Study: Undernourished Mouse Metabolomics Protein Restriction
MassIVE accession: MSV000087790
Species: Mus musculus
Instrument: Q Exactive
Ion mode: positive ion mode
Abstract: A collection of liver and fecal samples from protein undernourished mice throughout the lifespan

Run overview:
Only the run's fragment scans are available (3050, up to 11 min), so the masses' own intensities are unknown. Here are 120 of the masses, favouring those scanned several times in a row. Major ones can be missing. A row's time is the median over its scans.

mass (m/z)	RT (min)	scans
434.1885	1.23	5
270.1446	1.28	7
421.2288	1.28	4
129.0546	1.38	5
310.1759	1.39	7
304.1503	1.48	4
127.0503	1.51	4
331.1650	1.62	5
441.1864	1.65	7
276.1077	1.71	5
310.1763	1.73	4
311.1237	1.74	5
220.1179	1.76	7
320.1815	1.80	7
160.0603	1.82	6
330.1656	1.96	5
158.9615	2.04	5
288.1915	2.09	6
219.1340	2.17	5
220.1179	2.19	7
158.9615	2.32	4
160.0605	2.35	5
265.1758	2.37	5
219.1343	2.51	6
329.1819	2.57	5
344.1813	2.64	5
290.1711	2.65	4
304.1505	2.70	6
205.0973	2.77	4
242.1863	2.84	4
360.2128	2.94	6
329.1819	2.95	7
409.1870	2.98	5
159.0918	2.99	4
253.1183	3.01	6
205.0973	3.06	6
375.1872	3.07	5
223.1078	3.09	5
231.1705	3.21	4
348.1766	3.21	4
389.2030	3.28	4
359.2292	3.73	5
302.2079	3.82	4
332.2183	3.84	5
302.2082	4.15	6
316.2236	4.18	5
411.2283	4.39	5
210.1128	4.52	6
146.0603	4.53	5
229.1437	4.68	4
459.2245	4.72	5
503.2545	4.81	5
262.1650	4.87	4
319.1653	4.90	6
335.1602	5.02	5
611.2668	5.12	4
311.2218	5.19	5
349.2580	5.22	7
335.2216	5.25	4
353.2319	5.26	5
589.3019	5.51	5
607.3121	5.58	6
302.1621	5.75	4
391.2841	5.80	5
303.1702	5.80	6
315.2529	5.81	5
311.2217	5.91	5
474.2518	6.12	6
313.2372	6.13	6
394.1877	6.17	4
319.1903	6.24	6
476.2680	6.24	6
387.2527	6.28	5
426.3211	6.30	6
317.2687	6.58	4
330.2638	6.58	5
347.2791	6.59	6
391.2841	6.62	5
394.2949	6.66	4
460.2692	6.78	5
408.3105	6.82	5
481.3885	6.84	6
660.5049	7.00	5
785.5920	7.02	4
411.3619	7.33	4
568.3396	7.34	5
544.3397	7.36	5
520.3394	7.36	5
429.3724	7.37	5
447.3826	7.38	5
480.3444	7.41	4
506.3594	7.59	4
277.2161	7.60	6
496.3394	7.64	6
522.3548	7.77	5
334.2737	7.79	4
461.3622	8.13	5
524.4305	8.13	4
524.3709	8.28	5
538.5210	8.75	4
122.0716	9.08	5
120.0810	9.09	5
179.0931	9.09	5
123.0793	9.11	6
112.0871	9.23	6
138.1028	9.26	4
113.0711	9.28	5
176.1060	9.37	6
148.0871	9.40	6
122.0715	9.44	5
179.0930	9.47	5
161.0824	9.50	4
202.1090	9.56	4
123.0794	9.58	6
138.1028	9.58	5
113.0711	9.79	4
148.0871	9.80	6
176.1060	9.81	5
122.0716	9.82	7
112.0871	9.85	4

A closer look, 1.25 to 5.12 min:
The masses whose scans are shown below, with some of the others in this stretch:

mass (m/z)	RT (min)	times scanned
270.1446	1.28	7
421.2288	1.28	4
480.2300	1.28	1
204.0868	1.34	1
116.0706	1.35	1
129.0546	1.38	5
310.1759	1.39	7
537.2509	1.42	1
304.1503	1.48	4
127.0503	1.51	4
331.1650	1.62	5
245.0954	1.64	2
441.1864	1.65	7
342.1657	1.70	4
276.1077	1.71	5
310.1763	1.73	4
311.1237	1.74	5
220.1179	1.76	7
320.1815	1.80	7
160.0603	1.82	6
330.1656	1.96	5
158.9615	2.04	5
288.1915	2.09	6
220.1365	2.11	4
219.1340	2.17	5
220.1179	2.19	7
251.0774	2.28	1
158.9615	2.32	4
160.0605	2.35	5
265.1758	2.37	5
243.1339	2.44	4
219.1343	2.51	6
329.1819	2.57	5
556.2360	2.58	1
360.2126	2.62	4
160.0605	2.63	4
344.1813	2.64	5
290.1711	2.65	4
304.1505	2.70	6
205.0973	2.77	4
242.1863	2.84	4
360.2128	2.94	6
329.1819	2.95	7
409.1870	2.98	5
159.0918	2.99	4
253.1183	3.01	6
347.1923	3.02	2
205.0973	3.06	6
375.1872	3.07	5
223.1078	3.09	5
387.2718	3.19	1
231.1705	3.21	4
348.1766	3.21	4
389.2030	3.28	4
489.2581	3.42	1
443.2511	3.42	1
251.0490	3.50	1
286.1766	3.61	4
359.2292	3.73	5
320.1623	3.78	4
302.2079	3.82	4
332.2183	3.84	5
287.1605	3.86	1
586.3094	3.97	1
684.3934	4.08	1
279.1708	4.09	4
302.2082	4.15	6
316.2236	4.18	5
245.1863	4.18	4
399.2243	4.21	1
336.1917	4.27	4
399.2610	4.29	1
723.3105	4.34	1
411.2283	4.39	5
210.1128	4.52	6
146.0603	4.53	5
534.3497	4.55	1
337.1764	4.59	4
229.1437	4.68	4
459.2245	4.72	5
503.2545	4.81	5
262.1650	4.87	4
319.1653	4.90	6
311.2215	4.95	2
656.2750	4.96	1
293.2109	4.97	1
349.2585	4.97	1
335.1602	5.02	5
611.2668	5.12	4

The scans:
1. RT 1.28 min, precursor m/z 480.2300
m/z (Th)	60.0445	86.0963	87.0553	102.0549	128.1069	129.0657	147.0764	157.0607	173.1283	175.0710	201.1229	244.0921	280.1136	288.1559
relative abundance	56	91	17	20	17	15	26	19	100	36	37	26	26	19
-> C18H34N5O10+; most likely C18H33N5O10 as [M+H]+. No structure assigned. (p = 0.99). Likely class: Polypeptides.
Possible structures for C18H33N5O10 [M+H]+ (probability): CC(C)CC(NC(=O)C(N)CO)C(=O)NC(CO)C(=O)NC(CO)C(=O)NC(CO)C(=O)O: 19%; CCC(C)C(NC(=O)C(N)CO)C(=O)NC(CO)C(=O)NC(CO)C(=O)NC(CO)C(=O)O (in silico): 4%; something else: 77%
Annotated peaks: 60.0445 C2H6NO+; 86.0963 C5H12N+; 87.0553 C3H7N2O+; 102.0549 C4H8NO2+; 128.1069 C7H14NO+; 129.0657 C5H9N2O2+; 147.0764 C5H11N2O3+; 157.0607 C6H9N2O3+; 173.1283 C8H17N2O2+; 175.0710 C6H11N2O4+; 201.1229 C9H17N2O3+; 244.0921 C9H14N3O5+; 280.1136 C9H18N3O7+; 288.1559 C12H22N3O5+

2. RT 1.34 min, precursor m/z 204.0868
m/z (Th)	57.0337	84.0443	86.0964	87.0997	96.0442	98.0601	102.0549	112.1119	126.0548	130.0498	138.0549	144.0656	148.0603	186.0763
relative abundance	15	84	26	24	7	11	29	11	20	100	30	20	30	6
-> C8H14NO5+; most likely C8H13NO5 as [M+H]+. No structure assigned. (p = 0.95). Likely class: Carboxylic acids and derivatives.
Possible structures for C8H13NO5 [M+H]+ (probability): 2-(propanoylamino)pentanedioic acid, CCC(=O)NC(CCC(=O)O)C(=O)O: 35%; something else: 65%
Annotated peaks: 57.0337 C3H5O+; 84.0443 C4H6NO+; 86.0964 C5H12N+; 96.0442 C5H6NO+; 98.0601 C5H8NO+; 102.0549 C4H8NO2+; 126.0548 C6H8NO2+; 130.0498 C5H8NO3+; 138.0549 C7H8NO2+; 144.0656 C6H10NO3+; 148.0603 C5H10NO4+; 186.0763 C8H12NO4+

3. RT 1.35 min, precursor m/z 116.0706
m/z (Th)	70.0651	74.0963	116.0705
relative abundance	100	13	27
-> C5H10NO2+; most likely C5H9NO2 as [M+H]+. No structure assigned. (p = 0.93). Likely class: Carboxylic acids and derivatives.
Possible structures for C5H9NO2 [M+H]+ (probability): Proline, O=C(O)C1CCCN1: 32%; Allylglycine, C=CCC(N)C(=O)O: 7%; something else: 61%
Annotated peaks: 70.0651 C4H8N+; 116.0705 C5H10NO2+ (precursor)

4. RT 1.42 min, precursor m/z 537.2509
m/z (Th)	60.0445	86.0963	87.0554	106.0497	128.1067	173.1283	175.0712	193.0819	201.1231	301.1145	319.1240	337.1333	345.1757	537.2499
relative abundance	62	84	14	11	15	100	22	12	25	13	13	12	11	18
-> C20H37N6O11+; most likely C20H36N6O11 as [M+H]+. No structure assigned. (p = 0.97). Likely class: Polypeptides.
Possible structures for C20H36N6O11 [M+H]+ (probability): CCC(C)C(NC(=O)C(N)CO)C(=O)NCC(=O)NC(CO)C(=O)NC(CO)C(=O)NC(CO)C(=O)O (in silico): 10%; something else: 90%
Annotated peaks: 60.0445 C2H6NO+; 86.0963 C5H12N+; 87.0554 C3H7N2O+; 106.0497 C3H8NO3+; 128.1067 C7H14NO+; 173.1283 C8H17N2O2+; 175.0712 C6H11N2O4+; 193.0819 C6H13N2O5+; 201.1231 C9H17N2O3+; 301.1145 C11H17N4O6+; 537.2499 C20H37N6O11+ (precursor)

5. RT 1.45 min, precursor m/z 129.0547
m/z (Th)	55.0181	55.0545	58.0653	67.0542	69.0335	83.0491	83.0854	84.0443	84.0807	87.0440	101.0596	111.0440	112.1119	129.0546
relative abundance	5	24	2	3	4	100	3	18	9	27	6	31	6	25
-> The ion is C6H9O3+. Possibly formed in the source. (p = 1.00).
Annotated peaks: 55.0181 C3H3O+; 55.0545 C4H7+; 69.0335 C4H5O+; 83.0491 C5H7O+; 87.0440 C4H7O2+; 101.0596 C5H9O2+; 111.0440 C6H7O2+; 129.0546 C6H9O3+ (precursor)

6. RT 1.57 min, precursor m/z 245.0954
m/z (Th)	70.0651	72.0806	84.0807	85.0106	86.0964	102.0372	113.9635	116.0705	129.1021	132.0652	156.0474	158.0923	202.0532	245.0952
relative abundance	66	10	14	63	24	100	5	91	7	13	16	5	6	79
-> C10H17N2O3S+; most likely C10H16N2O3S as [M+H]+. No structure assigned. (p = 0.97).
Possible structures for C10H16N2O3S [M+H]+ (probability): CC1NC(C(=O)N2CCCC2C(=O)O)CS1 (in silico): 12%; C=CSCC(N)C(=O)N1CCCC1C(=O)O (in silico): 3%; something else: 85%
Annotated peaks: 70.0651 C4H8N+; 72.0806 C4H10N+; 84.0807 C5H10N+; 85.0106 C4H5S+; 86.0964 C5H12N+; 102.0372 C4H8NS+; 113.9635 C3NO2S+; 116.0705 C5H10NO2+; 129.1021 C6H13N2O+; 132.0652 C5H10NO3+; 156.0474 C7H10NOS+; 202.0532 C8H12NO3S+; 245.0952 C10H17N2O3S+ (precursor)

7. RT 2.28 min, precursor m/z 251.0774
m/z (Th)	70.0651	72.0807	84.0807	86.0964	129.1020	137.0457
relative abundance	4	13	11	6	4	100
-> The ion is C10H11N4O4+. (p = 0.91). Likely class: Imidazopyrimidines.
Annotated peaks: 70.0651 C4H8N+; 137.0457 C5H5N4O+

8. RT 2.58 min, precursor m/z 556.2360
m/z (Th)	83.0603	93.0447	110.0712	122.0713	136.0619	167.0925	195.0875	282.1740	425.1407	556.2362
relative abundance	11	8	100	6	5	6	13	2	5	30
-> C22H34N7O10+; most likely C22H33N7O10 as [M+H]+. No structure assigned. (p = 0.98). Likely class: Polypeptides.
Possible structures for C22H33N7O10 [M+H]+ (probability): CC(C)CC(NC(=O)C(CC(=O)O)NC(=O)C(CC(=O)O)NC(=O)CNC(=O)C(N)Cc1cnc[nH]1)C(=O)O (in silico): 8%; CCC(C)C(NC(=O)C(CC(=O)O)NC(=O)C(CC(=O)O)NC(=O)CNC(=O)C(N)Cc1cnc[nH]1)C(=O)O (in silico): 6%; something else: 86%
Annotated peaks: 83.0603 C4H7N2+; 93.0447 C5H5N2+; 110.0712 C5H8N3+; 122.0713 C6H8N3+; 136.0619 C5H6N5+; 167.0925 C7H11N4O+; 195.0875 C8H11N4O2+; 425.1407 C16H21N6O8+; 556.2362 C22H34N7O10+ (precursor)

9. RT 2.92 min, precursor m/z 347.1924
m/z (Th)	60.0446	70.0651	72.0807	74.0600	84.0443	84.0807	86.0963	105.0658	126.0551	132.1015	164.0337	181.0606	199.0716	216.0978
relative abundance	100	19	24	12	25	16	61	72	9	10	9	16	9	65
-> [M+H]+ of C14H26N4O6; a weak lead is Ser-Gln-Ile, CCC(C)C(NC(=O)C(CCC(N)=O)NC(=O)C(N)CO)C(=O)O or something close to it. (p = 0.52). Likely class: Carboxylic acids and derivatives.
Possible structures for C14H26N4O6 [M+H]+ (probability): Ser-Gln-Ile, CCC(C)C(NC(=O)C(CCC(N)=O)NC(=O)C(N)CO)C(=O)O: 13%; Ser-Gln-Leu, CC(C)CC(NC(=O)C(CCC(N)=O)NC(=O)C(N)CO)C(=O)O: 10%; something else: 77%
Annotated peaks: 60.0446 C2H6NO+; 70.0651 C4H8N+; 72.0807 C4H10N+; 74.0600 C3H8NO+; 84.0443 C4H6NO+; 84.0807 C5H10N+; 86.0963 C5H12N+; 105.0658 C3H9N2O2+; 126.0551 C6H8NO2+; 132.1015 C6H14NO2+; 164.0337 C8H6NO3+; 181.0606 C8H9N2O3+; 199.0716 C8H11N2O4+; 216.0978 C8H14N3O4+

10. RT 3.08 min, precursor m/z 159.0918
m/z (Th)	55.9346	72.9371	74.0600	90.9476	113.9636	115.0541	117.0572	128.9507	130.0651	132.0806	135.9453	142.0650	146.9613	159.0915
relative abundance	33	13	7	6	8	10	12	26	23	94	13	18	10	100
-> The ion is C10H11N2+. (p = 1.00).
Possible structures for C10H12N2O [M+H-H2O]+ (probability): 2-amino-1-(1H-indol-3-yl)ethanol, NCC(O)c1c[nH]c2ccccc12: 11%; something else: 89%
Annotated peaks: 115.0541 C9H7+; 117.0572 C8H7N+•; 130.0651 C9H8N+; 132.0806 C9H10N+; 142.0650 C10H8N+; 159.0915 C10H11N2+ (precursor)

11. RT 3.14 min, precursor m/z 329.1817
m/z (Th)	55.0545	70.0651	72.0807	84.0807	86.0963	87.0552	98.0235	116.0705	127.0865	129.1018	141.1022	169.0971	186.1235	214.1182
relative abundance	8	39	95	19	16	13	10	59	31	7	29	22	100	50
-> This mass peaks at the same time as that of scan 9, and the two masses fit one molecule, C14H26N4O6, as [M+H]+ there and [M+H-H2O]+ here. That would make the ion C14H25N4O5+.
Annotated peaks: 55.0545 C4H7+; 70.0651 C4H8N+; 72.0807 C4H10N+; 84.0807 C5H10N+; 86.0963 C5H12N+; 87.0552 C3H7N2O+; 98.0235 C4H4NO2+; 116.0705 C5H10NO2+; 127.0865 C6H11N2O+; 129.1018 C6H13N2O+; 141.1022 C7H13N2O+; 169.0971 C8H13N2O2+; 186.1235 C8H16N3O2+; 214.1182 C9H16N3O3+

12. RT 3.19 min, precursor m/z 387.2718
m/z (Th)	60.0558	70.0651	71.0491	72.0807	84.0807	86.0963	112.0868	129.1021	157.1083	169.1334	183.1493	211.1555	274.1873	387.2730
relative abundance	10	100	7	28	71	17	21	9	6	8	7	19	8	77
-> C17H35N6O4+; most likely C17H34N6O4 as [M+H]+. No structure assigned. (p = 0.99). Likely class: Polypeptides.
Annotated peaks: 70.0651 C4H8N+; 71.0491 C4H7O+; 72.0807 C4H10N+; 84.0807 C5H10N+; 86.0963 C5H12N+; 112.0868 C5H10N3+; 129.1021 C6H13N2O+; 157.1083 C6H13N4O+; 169.1334 C9H17N2O+; 183.1493 C10H19N2O+; 211.1555 C10H19N4O+; 274.1873 C11H24N5O3+; 387.2730 C17H35N6O4+ (precursor)

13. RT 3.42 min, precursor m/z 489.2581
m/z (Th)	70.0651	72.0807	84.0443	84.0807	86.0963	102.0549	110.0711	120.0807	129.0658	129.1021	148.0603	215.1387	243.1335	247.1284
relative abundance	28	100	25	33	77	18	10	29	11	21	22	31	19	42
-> C21H37N4O9+; most likely C21H36N4O9 as [M+H]+. No structure assigned. (p = 0.97). Likely class: Polypeptides.
Annotated peaks: 70.0651 C4H8N+; 72.0807 C4H10N+; 84.0443 C4H6NO+; 84.0807 C5H10N+; 86.0963 C5H12N+; 102.0549 C4H8NO2+; 110.0711 C5H8N3+; 120.0807 C8H10N+; 129.0658 C5H9N2O2+; 129.1021 C6H13N2O+; 148.0603 C5H10NO4+; 215.1387 C10H19N2O3+; 243.1335 C11H19N2O4+; 247.1284 C10H19N2O5+

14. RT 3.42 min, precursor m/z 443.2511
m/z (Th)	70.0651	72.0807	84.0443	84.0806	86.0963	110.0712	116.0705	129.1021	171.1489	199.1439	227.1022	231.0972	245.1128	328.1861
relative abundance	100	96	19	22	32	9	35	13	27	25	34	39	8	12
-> C20H35N4O7+; most likely C20H34N4O7 as [M+H]+. No structure assigned. (p = 0.98). Likely class: Carboxylic acids and derivatives.
Possible structures for C20H34N4O7 [M+H]+ (probability): CC(C)C(N)C(=O)NC(C(=O)NC(CCC(=O)O)C(=O)N1CCCC1C(=O)O)C(C)C (in silico): 18%; something else: 82%
Annotated peaks: 70.0651 C4H8N+; 72.0807 C4H10N+; 84.0443 C4H6NO+; 84.0806 C5H10N+; 86.0963 C5H12N+; 110.0712 C5H8N3+; 116.0705 C5H10NO2+; 129.1021 C6H13N2O+; 171.1489 C9H19N2O+; 199.1439 C10H19N2O2+; 227.1022 C10H15N2O4+; 231.0972 C9H15N2O5+; 245.1128 C10H17N2O5+; 328.1861 C15H26N3O5+

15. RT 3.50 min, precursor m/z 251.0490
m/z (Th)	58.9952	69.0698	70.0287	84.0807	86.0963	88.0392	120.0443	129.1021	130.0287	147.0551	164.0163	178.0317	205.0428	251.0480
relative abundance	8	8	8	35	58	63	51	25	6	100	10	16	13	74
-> C11H11N2O3S+; most likely C11H10N2O3S as [M+H]+. No structure assigned. (p = 0.94).
Possible structures for C11H10N2O3S [M+H]+ (probability): O=C(O)C1CSC2(N1)C(=O)Nc1ccccc12: 26%; O=C(O)C1CSC2Nc3ccccc3C(=O)N21 (in silico): 9%; something else: 65%
Annotated peaks: 58.9952 C2H3S+; 70.0287 C3H4NO+; 88.0392 C3H6NO2+; 120.0443 C7H6NO+; 147.0551 C8H7N2O+; 164.0163 C8H6NOS+; 178.0317 C9H8NOS+; 205.0428 C10H9N2OS+; 251.0480 C11H11N2O3S+ (precursor)

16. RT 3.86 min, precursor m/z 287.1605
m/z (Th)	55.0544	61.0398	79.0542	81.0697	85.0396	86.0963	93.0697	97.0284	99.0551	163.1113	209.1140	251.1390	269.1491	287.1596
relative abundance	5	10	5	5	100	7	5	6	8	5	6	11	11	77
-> Ion formula probably C13H23N2O5+. (p = 0.72).
Annotated peaks: 55.0544 C4H7+; 79.0542 C6H7+; 81.0697 C6H9+; 85.0396 C3H5N2O+; 86.0963 C5H12N+; 93.0697 C7H9+; 97.0284 C5H5O2+; 99.0551 C4H7N2O+; 163.1113 C11H15O+; 209.1140 C7H17N2O5+; 251.1390 C13H19N2O3+; 269.1491 C13H21N2O4+; 287.1596 C13H23N2O5+ (precursor)

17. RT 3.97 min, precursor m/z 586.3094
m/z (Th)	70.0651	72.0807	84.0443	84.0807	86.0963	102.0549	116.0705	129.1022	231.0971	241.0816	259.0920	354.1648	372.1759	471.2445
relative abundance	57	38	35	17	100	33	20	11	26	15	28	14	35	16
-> C26H44N5O10+; most likely C26H43N5O10 as [M+H]+. No structure assigned. (p = 0.99). Likely class: Carboxylic acids and derivatives.
Annotated peaks: 70.0651 C4H8N+; 72.0807 C4H10N+; 84.0443 C4H6NO+; 84.0807 C5H10N+; 86.0963 C5H12N+; 102.0549 C4H8NO2+; 116.0705 C5H10NO2+; 129.1022 C6H13N2O+; 231.0971 C9H15N2O5+; 241.0816 C10H13N2O5+; 259.0920 C10H15N2O6+; 354.1648 C16H24N3O6+; 372.1759 C16H26N3O7+; 471.2445 C21H35N4O8+

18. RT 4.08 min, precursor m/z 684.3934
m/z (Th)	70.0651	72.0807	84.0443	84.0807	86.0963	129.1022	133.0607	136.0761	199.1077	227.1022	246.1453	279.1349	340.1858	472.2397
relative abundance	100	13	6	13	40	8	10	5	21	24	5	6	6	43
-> C31H54N7O10+; most likely C31H53N7O10 as [M+H]+. No structure assigned. (p = 0.96). Likely class: Carboxylic acids and derivatives.
Annotated peaks: 70.0651 C4H8N+; 72.0807 C4H10N+; 84.0443 C4H6NO+; 84.0807 C5H10N+; 86.0963 C5H12N+; 129.1022 C6H13N2O+; 133.0607 C4H9N2O3+; 136.0761 C8H10NO+; 199.1077 C9H15N2O3+; 227.1022 C10H15N2O4+; 340.1858 C16H26N3O5+; 472.2397 C20H34N5O8+

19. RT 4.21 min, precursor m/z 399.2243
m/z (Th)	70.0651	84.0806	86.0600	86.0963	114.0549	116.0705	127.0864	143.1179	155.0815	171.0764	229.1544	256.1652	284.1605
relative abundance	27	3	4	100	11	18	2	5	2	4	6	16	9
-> C18H31N4O6+; most likely C18H30N4O6 as [M+H]+. No structure assigned. (p = 0.99).
Annotated peaks: 70.0651 C4H8N+; 86.0600 C4H8NO+; 86.0963 C5H12N+; 114.0549 C5H8NO2+; 116.0705 C5H10NO2+; 143.1179 C7H15N2O+; 229.1544 C11H21N2O3+; 256.1652 C12H22N3O3+; 284.1605 C13H22N3O4+

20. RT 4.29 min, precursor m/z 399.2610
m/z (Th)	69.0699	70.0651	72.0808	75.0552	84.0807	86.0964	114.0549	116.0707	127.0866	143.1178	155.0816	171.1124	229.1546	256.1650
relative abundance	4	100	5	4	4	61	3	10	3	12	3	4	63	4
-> C19H35N4O5+; most likely C19H34N4O5 as [M+H]+. No structure assigned. (p = 1.00). Likely class: Polypeptides.
Possible structures for C19H34N4O5 [M+H]+ (probability): CCC(C)C(NC(=O)CN)C(=O)NC(C(=O)N1CCCC1C(=O)O)C(C)CC (in silico): 7%; CCC(C)C(NC(=O)CN)C(=O)NC(CC(C)C)C(=O)N1CCCC1C(=O)O (in silico): 6%; something else: 87%
Annotated peaks: 70.0651 C4H8N+; 72.0808 C4H10N+; 86.0964 C5H12N+; 116.0707 C5H10NO2+; 143.1178 C7H15N2O+; 171.1124 C8H15N2O2+; 229.1546 C11H21N2O3+

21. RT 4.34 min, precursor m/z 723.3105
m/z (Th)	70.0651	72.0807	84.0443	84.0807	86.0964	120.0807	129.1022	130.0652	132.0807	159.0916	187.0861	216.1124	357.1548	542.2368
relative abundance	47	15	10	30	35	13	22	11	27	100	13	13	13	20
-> C34H43N8O10+; most likely C34H42N8O10 as [M+H]+. No structure assigned. (p = 0.94). Likely class: Polypeptides.
Possible structures for C34H42N8O10 [M+H]+ (probability): CC(=O)NC(C)C(=O)NCC(=O)NC(Cc1c[nH]c2ccccc12)C(=O)NC(CC(N)=O)C(=O)NC(C)C(=O)NC(Cc1ccc(O)cc1)C(=O)O (in silico): 15%; something else: 85%
Annotated peaks: 70.0651 C4H8N+; 72.0807 C4H10N+; 84.0443 C4H6NO+; 84.0807 C5H10N+; 86.0964 C5H12N+; 120.0807 C8H10N+; 129.1022 C6H13N2O+; 130.0652 C9H8N+; 132.0807 C9H10N+; 159.0916 C10H11N2+; 187.0861 C11H11N2O+; 216.1124 C12H14N3O+

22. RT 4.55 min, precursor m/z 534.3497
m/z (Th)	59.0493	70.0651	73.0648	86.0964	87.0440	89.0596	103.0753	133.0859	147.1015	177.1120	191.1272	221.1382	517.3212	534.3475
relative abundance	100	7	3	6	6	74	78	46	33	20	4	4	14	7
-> The ion is C23H52NO12+. (p = 0.99). Likely class: Organooxygen compounds.
Annotated peaks: 59.0493 C3H7O+; 87.0440 C4H7O2+; 89.0596 C4H9O2+; 103.0753 C5H11O2+; 133.0859 C6H13O3+; 147.1015 C7H15O3+; 177.1120 C8H17O4+; 221.1382 C10H21O5+; 517.3212 C23H49O12+; 534.3475 C23H52NO12+ (precursor)

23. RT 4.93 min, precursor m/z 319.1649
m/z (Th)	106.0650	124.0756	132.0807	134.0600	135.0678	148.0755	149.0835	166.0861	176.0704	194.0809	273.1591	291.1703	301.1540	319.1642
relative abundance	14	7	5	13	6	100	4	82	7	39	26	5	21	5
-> C17H23N2O4+; most likely C17H22N2O4 as [M+H]+. No structure assigned. (p = 0.86).
Annotated peaks: 106.0650 C7H8N+; 124.0756 C7H10NO+; 132.0807 C9H10N+; 134.0600 C8H8NO+; 148.0755 C9H10NO+; 166.0861 C9H12NO2+; 176.0704 C10H10NO2+; 194.0809 C10H12NO3+; 273.1591 C16H21N2O2+; 291.1703 C16H23N2O3+; 301.1540 C17H21N2O3+; 319.1642 C17H23N2O4+ (precursor)

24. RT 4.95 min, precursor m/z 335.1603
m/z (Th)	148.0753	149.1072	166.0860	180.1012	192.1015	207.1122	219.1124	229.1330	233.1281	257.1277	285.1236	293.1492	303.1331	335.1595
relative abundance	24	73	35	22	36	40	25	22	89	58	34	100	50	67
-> C17H23N2O5+; most likely C17H22N2O5 as [M+H]+. No structure assigned. (p = 0.80).
Possible structures for C17H22N2O5 [M+H]+ (probability): COC(=O)C(C)(Cc1ccc(NC(=O)CC(C)=O)cc1)NC(C)=O: 23%; something else: 77%
Annotated peaks: 148.0753 C9H10NO+; 149.1072 C9H13N2+; 166.0860 C9H12NO2+; 180.1012 C10H14NO2+; 192.1015 C11H14NO2+; 207.1122 C11H15N2O2+; 219.1124 C12H15N2O2+; 229.1330 C14H17N2O+; 233.1281 C13H17N2O2+; 257.1277 C15H17N2O2+; 285.1236 C16H17N2O3+; 293.1492 C15H21N2O4+; 303.1331 C16H19N2O4+; 335.1595 C17H23N2O5+ (precursor)

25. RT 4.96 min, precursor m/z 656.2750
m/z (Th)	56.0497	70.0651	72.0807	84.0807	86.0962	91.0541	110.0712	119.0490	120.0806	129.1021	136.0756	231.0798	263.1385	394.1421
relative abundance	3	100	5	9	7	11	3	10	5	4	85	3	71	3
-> C32H42N5O8S+; most likely C32H41N5O8S as [M+H]+. No structure assigned. (p = 0.96). Likely class: Carboxylic acids and derivatives.
Annotated peaks: 70.0651 C4H8N+; 72.0807 C4H10N+; 84.0807 C5H10N+; 86.0962 C5H12N+; 91.0541 C7H7+; 119.0490 C8H7O+; 120.0806 C8H10N+; 129.1021 C6H13N2O+; 136.0756 C8H10NO+; 263.1385 C14H19N2O3+

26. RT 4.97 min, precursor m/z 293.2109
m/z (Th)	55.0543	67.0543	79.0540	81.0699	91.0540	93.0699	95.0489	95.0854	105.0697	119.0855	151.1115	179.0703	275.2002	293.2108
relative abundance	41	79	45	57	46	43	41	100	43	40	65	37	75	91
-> The ion is C18H29O3+. (p = 1.00). Likely class: Fatty Acyls.
Annotated peaks: 55.0543 C4H7+; 67.0543 C5H7+; 79.0540 C6H7+; 81.0699 C6H9+; 91.0540 C7H7+; 93.0699 C7H9+; 95.0489 C6H7O+; 95.0854 C7H11+; 105.0697 C8H9+; 119.0855 C9H11+; 151.1115 C10H15O+; 179.0703 C10H11O3+; 275.2002 C18H27O2+; 293.2108 C18H29O3+ (precursor)

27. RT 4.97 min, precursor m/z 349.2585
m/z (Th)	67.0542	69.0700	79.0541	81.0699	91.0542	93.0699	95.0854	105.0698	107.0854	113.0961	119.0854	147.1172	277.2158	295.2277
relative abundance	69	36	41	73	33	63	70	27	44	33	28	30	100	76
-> C18H37O6+; most likely C18H36O6 as [M+H]+. No structure assigned. (p = 0.97).
Possible structures for C18H36O6 [M+H]+ (probability): 9,10,12,13-Tetrahydroxyoctadecanoic acid, CCCCCC(O)C(O)CC(O)C(O)CCCCCCCC(=O)O: 19%; O=C(O)CCCCCCCC(O)CCC(O)C(O)CCCCCO (in silico): 5%; something else: 76%
Annotated peaks: 67.0542 C5H7+; 69.0700 C5H9+; 79.0541 C6H7+; 81.0699 C6H9+; 91.0542 C7H7+; 93.0699 C7H9+; 95.0854 C7H11+; 105.0698 C8H9+; 107.0854 C8H11+; 113.0961 C7H13O+; 119.0854 C9H11+; 147.1172 C11H15+; 277.2158 C18H29O2+; 295.2277 C18H31O3+

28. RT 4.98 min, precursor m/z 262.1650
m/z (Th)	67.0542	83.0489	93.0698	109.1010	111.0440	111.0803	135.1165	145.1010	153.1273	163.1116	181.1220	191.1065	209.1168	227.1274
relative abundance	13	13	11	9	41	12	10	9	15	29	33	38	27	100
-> C12H24NO5+; most likely C12H20O5 as [M+NH4]+. No structure assigned. (p = 0.97).
Annotated peaks: 67.0542 C5H7+; 83.0489 C5H7O+; 93.0698 C7H9+; 109.1010 C8H13+; 111.0440 C6H7O2+; 111.0803 C7H11O+; 135.1165 C10H15+; 145.1010 C11H13+; 153.1273 C10H17O+; 163.1116 C11H15O+; 181.1220 C11H17O2+; 191.1065 C12H15O2+; 209.1168 C12H17O3+; 227.1274 C12H19O4+

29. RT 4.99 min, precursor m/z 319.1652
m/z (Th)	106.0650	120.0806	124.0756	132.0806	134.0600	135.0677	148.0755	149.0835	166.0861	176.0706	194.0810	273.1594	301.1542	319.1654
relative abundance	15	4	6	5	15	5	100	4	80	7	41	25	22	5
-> C17H23N2O4+; most likely C17H22N2O4 as [M+H]+. No structure assigned. (p = 0.86).
Annotated peaks: 106.0650 C7H8N+; 124.0756 C7H10NO+; 132.0806 C9H10N+; 134.0600 C8H8NO+; 148.0755 C9H10NO+; 166.0861 C9H12NO2+; 176.0706 C10H10NO2+; 194.0810 C10H12NO3+; 273.1594 C16H21N2O2+; 301.1542 C17H21N2O3+; 319.1654 C17H23N2O4+ (precursor)

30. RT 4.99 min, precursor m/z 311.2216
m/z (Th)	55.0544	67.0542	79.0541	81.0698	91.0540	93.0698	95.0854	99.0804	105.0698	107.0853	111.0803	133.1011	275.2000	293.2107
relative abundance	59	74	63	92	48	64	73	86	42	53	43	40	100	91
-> The ion is C18H31O4+. (p = 1.00).
Annotated peaks: 55.0544 C4H7+; 67.0542 C5H7+; 79.0541 C6H7+; 81.0698 C6H9+; 91.0540 C7H7+; 93.0698 C7H9+; 95.0854 C7H11+; 99.0804 C6H11O+; 105.0698 C8H9+; 107.0853 C8H11+; 111.0803 C7H11O+; 133.1011 C10H13+; 275.2000 C18H27O2+; 293.2107 C18H29O3+

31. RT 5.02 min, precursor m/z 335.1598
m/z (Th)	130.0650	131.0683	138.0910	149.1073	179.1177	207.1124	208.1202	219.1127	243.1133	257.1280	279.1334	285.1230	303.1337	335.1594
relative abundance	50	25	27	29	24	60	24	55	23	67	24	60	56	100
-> Ion formula probably C17H23N2O5+. (p = 0.63).
Annotated peaks: 130.0650 C9H8N+; 138.0910 C8H12NO+; 149.1073 C9H13N2+; 179.1177 C10H15N2O+; 207.1124 C11H15N2O2+; 208.1202 C11H16N2O2+•; 219.1127 C12H15N2O2+; 243.1133 C14H15N2O2+; 257.1280 C15H17N2O2+; 279.1334 C14H19N2O4+; 285.1230 C16H17N2O3+; 303.1337 C16H19N2O4+; 335.1594 C17H23N2O5+ (precursor)

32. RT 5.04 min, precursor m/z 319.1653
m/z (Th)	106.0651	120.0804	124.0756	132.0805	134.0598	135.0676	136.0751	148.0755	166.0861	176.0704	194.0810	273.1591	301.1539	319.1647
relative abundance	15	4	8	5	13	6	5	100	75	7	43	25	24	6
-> C17H23N2O4+; most likely C17H22N2O4 as [M+H]+. No structure assigned. (p = 0.85).
Annotated peaks: 106.0651 C7H8N+; 120.0804 C8H10N+; 124.0756 C7H10NO+; 132.0805 C9H10N+; 134.0598 C8H8NO+; 136.0751 C8H10NO+; 148.0755 C9H10NO+; 166.0861 C9H12NO2+; 176.0704 C10H10NO2+; 194.0810 C10H12NO3+; 273.1591 C16H21N2O2+; 301.1539 C17H21N2O3+; 319.1647 C17H23N2O4+ (precursor)

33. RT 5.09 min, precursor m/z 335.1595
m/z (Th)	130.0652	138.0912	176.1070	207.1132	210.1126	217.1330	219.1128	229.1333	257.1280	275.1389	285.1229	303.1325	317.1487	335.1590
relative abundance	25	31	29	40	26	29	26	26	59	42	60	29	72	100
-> Ion formula probably C17H23N2O5+. (p = 0.85).
Annotated peaks: 130.0652 C9H8N+; 138.0912 C8H12NO+; 176.1070 C11H14NO+; 207.1132 C11H15N2O2+; 210.1126 C11H16NO3+; 217.1330 C13H17N2O+; 219.1128 C12H15N2O2+; 229.1333 C14H17N2O+; 257.1280 C15H17N2O2+; 275.1389 C15H19N2O3+; 285.1229 C16H17N2O3+; 303.1325 C16H19N2O4+; 317.1487 C17H21N2O4+; 335.1590 C17H23N2O5+ (precursor)

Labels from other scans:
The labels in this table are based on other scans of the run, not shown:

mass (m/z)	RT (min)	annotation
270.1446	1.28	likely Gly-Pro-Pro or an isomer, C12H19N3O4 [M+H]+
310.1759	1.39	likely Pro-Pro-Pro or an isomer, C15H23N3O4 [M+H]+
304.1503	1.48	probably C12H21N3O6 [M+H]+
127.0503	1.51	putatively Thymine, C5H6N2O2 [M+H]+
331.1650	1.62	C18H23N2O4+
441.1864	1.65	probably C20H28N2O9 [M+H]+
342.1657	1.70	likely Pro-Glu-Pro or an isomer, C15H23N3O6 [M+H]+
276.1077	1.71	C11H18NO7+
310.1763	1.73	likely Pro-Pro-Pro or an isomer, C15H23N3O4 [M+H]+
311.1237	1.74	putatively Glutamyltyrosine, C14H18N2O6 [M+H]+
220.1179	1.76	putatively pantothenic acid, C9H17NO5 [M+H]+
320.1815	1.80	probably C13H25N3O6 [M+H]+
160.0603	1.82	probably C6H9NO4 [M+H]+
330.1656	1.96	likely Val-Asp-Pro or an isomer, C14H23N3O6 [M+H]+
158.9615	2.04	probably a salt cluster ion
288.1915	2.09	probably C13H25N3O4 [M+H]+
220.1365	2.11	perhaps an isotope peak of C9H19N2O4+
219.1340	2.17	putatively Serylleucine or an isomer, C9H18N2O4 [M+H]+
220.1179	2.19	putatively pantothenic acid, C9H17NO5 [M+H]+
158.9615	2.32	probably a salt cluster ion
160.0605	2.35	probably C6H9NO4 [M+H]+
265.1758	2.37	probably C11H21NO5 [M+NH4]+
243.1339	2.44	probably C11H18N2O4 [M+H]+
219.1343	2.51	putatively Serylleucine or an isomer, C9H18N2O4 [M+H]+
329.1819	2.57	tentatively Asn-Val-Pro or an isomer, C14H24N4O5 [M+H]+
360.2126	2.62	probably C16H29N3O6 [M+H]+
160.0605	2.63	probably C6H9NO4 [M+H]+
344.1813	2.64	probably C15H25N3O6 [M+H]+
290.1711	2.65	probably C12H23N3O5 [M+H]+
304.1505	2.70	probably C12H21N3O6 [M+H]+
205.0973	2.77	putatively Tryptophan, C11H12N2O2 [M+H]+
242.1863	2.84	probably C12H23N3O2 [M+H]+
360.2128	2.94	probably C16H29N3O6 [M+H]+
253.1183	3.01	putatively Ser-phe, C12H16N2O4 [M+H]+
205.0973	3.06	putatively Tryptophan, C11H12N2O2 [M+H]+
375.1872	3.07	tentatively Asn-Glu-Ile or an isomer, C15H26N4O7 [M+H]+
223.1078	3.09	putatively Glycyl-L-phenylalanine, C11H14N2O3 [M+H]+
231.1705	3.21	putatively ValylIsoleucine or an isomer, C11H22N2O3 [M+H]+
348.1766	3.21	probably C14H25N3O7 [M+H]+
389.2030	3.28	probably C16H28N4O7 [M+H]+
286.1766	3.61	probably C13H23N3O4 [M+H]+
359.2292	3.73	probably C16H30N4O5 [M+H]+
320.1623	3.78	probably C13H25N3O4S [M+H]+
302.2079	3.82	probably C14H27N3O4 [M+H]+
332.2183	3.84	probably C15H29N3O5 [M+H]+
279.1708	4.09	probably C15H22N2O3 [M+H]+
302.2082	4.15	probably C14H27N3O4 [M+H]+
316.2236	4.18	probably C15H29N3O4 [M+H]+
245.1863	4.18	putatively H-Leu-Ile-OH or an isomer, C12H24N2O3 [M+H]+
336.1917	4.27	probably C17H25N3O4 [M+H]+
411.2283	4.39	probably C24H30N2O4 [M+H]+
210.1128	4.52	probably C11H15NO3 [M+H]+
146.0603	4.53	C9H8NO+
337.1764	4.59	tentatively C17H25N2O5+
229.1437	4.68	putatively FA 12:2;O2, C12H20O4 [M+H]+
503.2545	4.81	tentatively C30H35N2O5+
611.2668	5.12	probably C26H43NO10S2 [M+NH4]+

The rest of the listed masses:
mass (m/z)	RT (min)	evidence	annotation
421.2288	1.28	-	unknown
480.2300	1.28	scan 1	probably C18H33N5O10 [M+H]+
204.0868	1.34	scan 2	probably C8H13NO5 [M+H]+
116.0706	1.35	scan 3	probably C5H9NO2 [M+H]+
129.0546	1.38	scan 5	C6H9O3+
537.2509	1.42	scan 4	probably C20H36N6O11 [M+H]+
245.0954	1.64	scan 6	probably C10H16N2O3S [M+H]+
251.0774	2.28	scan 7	C10H11N4O4+
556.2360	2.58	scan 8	probably C22H33N7O10 [M+H]+
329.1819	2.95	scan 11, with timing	probably [M+H-H2O]+ of the molecule that gives 347.1923 (tentatively Ser-Gln-Ile or an isomer)
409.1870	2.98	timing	probably [2M+H]+ of the molecule that gives 205.0973 (putatively Tryptophan)
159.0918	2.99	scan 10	C10H11N2+
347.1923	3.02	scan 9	tentatively Ser-Gln-Ile or an isomer, C14H26N4O6 [M+H]+
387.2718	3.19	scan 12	probably C17H34N6O4 [M+H]+
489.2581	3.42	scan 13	probably C21H36N4O9 [M+H]+
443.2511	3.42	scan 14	probably C20H34N4O7 [M+H]+
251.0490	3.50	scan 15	probably C11H10N2O3S [M+H]+
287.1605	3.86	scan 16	tentatively C13H23N2O5+
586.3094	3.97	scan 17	probably C26H43N5O10 [M+H]+
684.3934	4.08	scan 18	probably C31H53N7O10 [M+H]+
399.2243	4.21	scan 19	probably C18H30N4O6 [M+H]+
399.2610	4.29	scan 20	probably C19H34N4O5 [M+H]+
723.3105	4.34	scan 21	probably C34H42N8O10 [M+H]+
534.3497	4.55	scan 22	C23H52NO12+, in a PEG-type series, so probably a contaminant
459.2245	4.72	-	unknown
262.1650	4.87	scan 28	probably C12H20O5 [M+NH4]+
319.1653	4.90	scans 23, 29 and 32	probably C17H22N2O4 [M+H]+
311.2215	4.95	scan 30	C18H31O4+
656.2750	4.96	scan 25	probably C32H41N5O8S [M+H]+
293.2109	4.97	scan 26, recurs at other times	C18H29O3+ (perhaps background, or a peak's tail)
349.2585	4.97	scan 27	probably C18H36O6 [M+H]+
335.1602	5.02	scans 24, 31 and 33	probably C17H22N2O5 [M+H]+

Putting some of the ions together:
- At 3.02 min, 2 masses probably come from one molecule, tentatively Ser-Gln-Ile or an isomer (C14H26N4O6): 347.1923 [M+H]+ and 329.1819 [M+H-H2O]+.
- At 3.06 min, 2 masses probably come from one molecule, putatively Tryptophan (C11H12N2O2): 205.0973 [M+H]+ and 409.1870 [2M+H]+.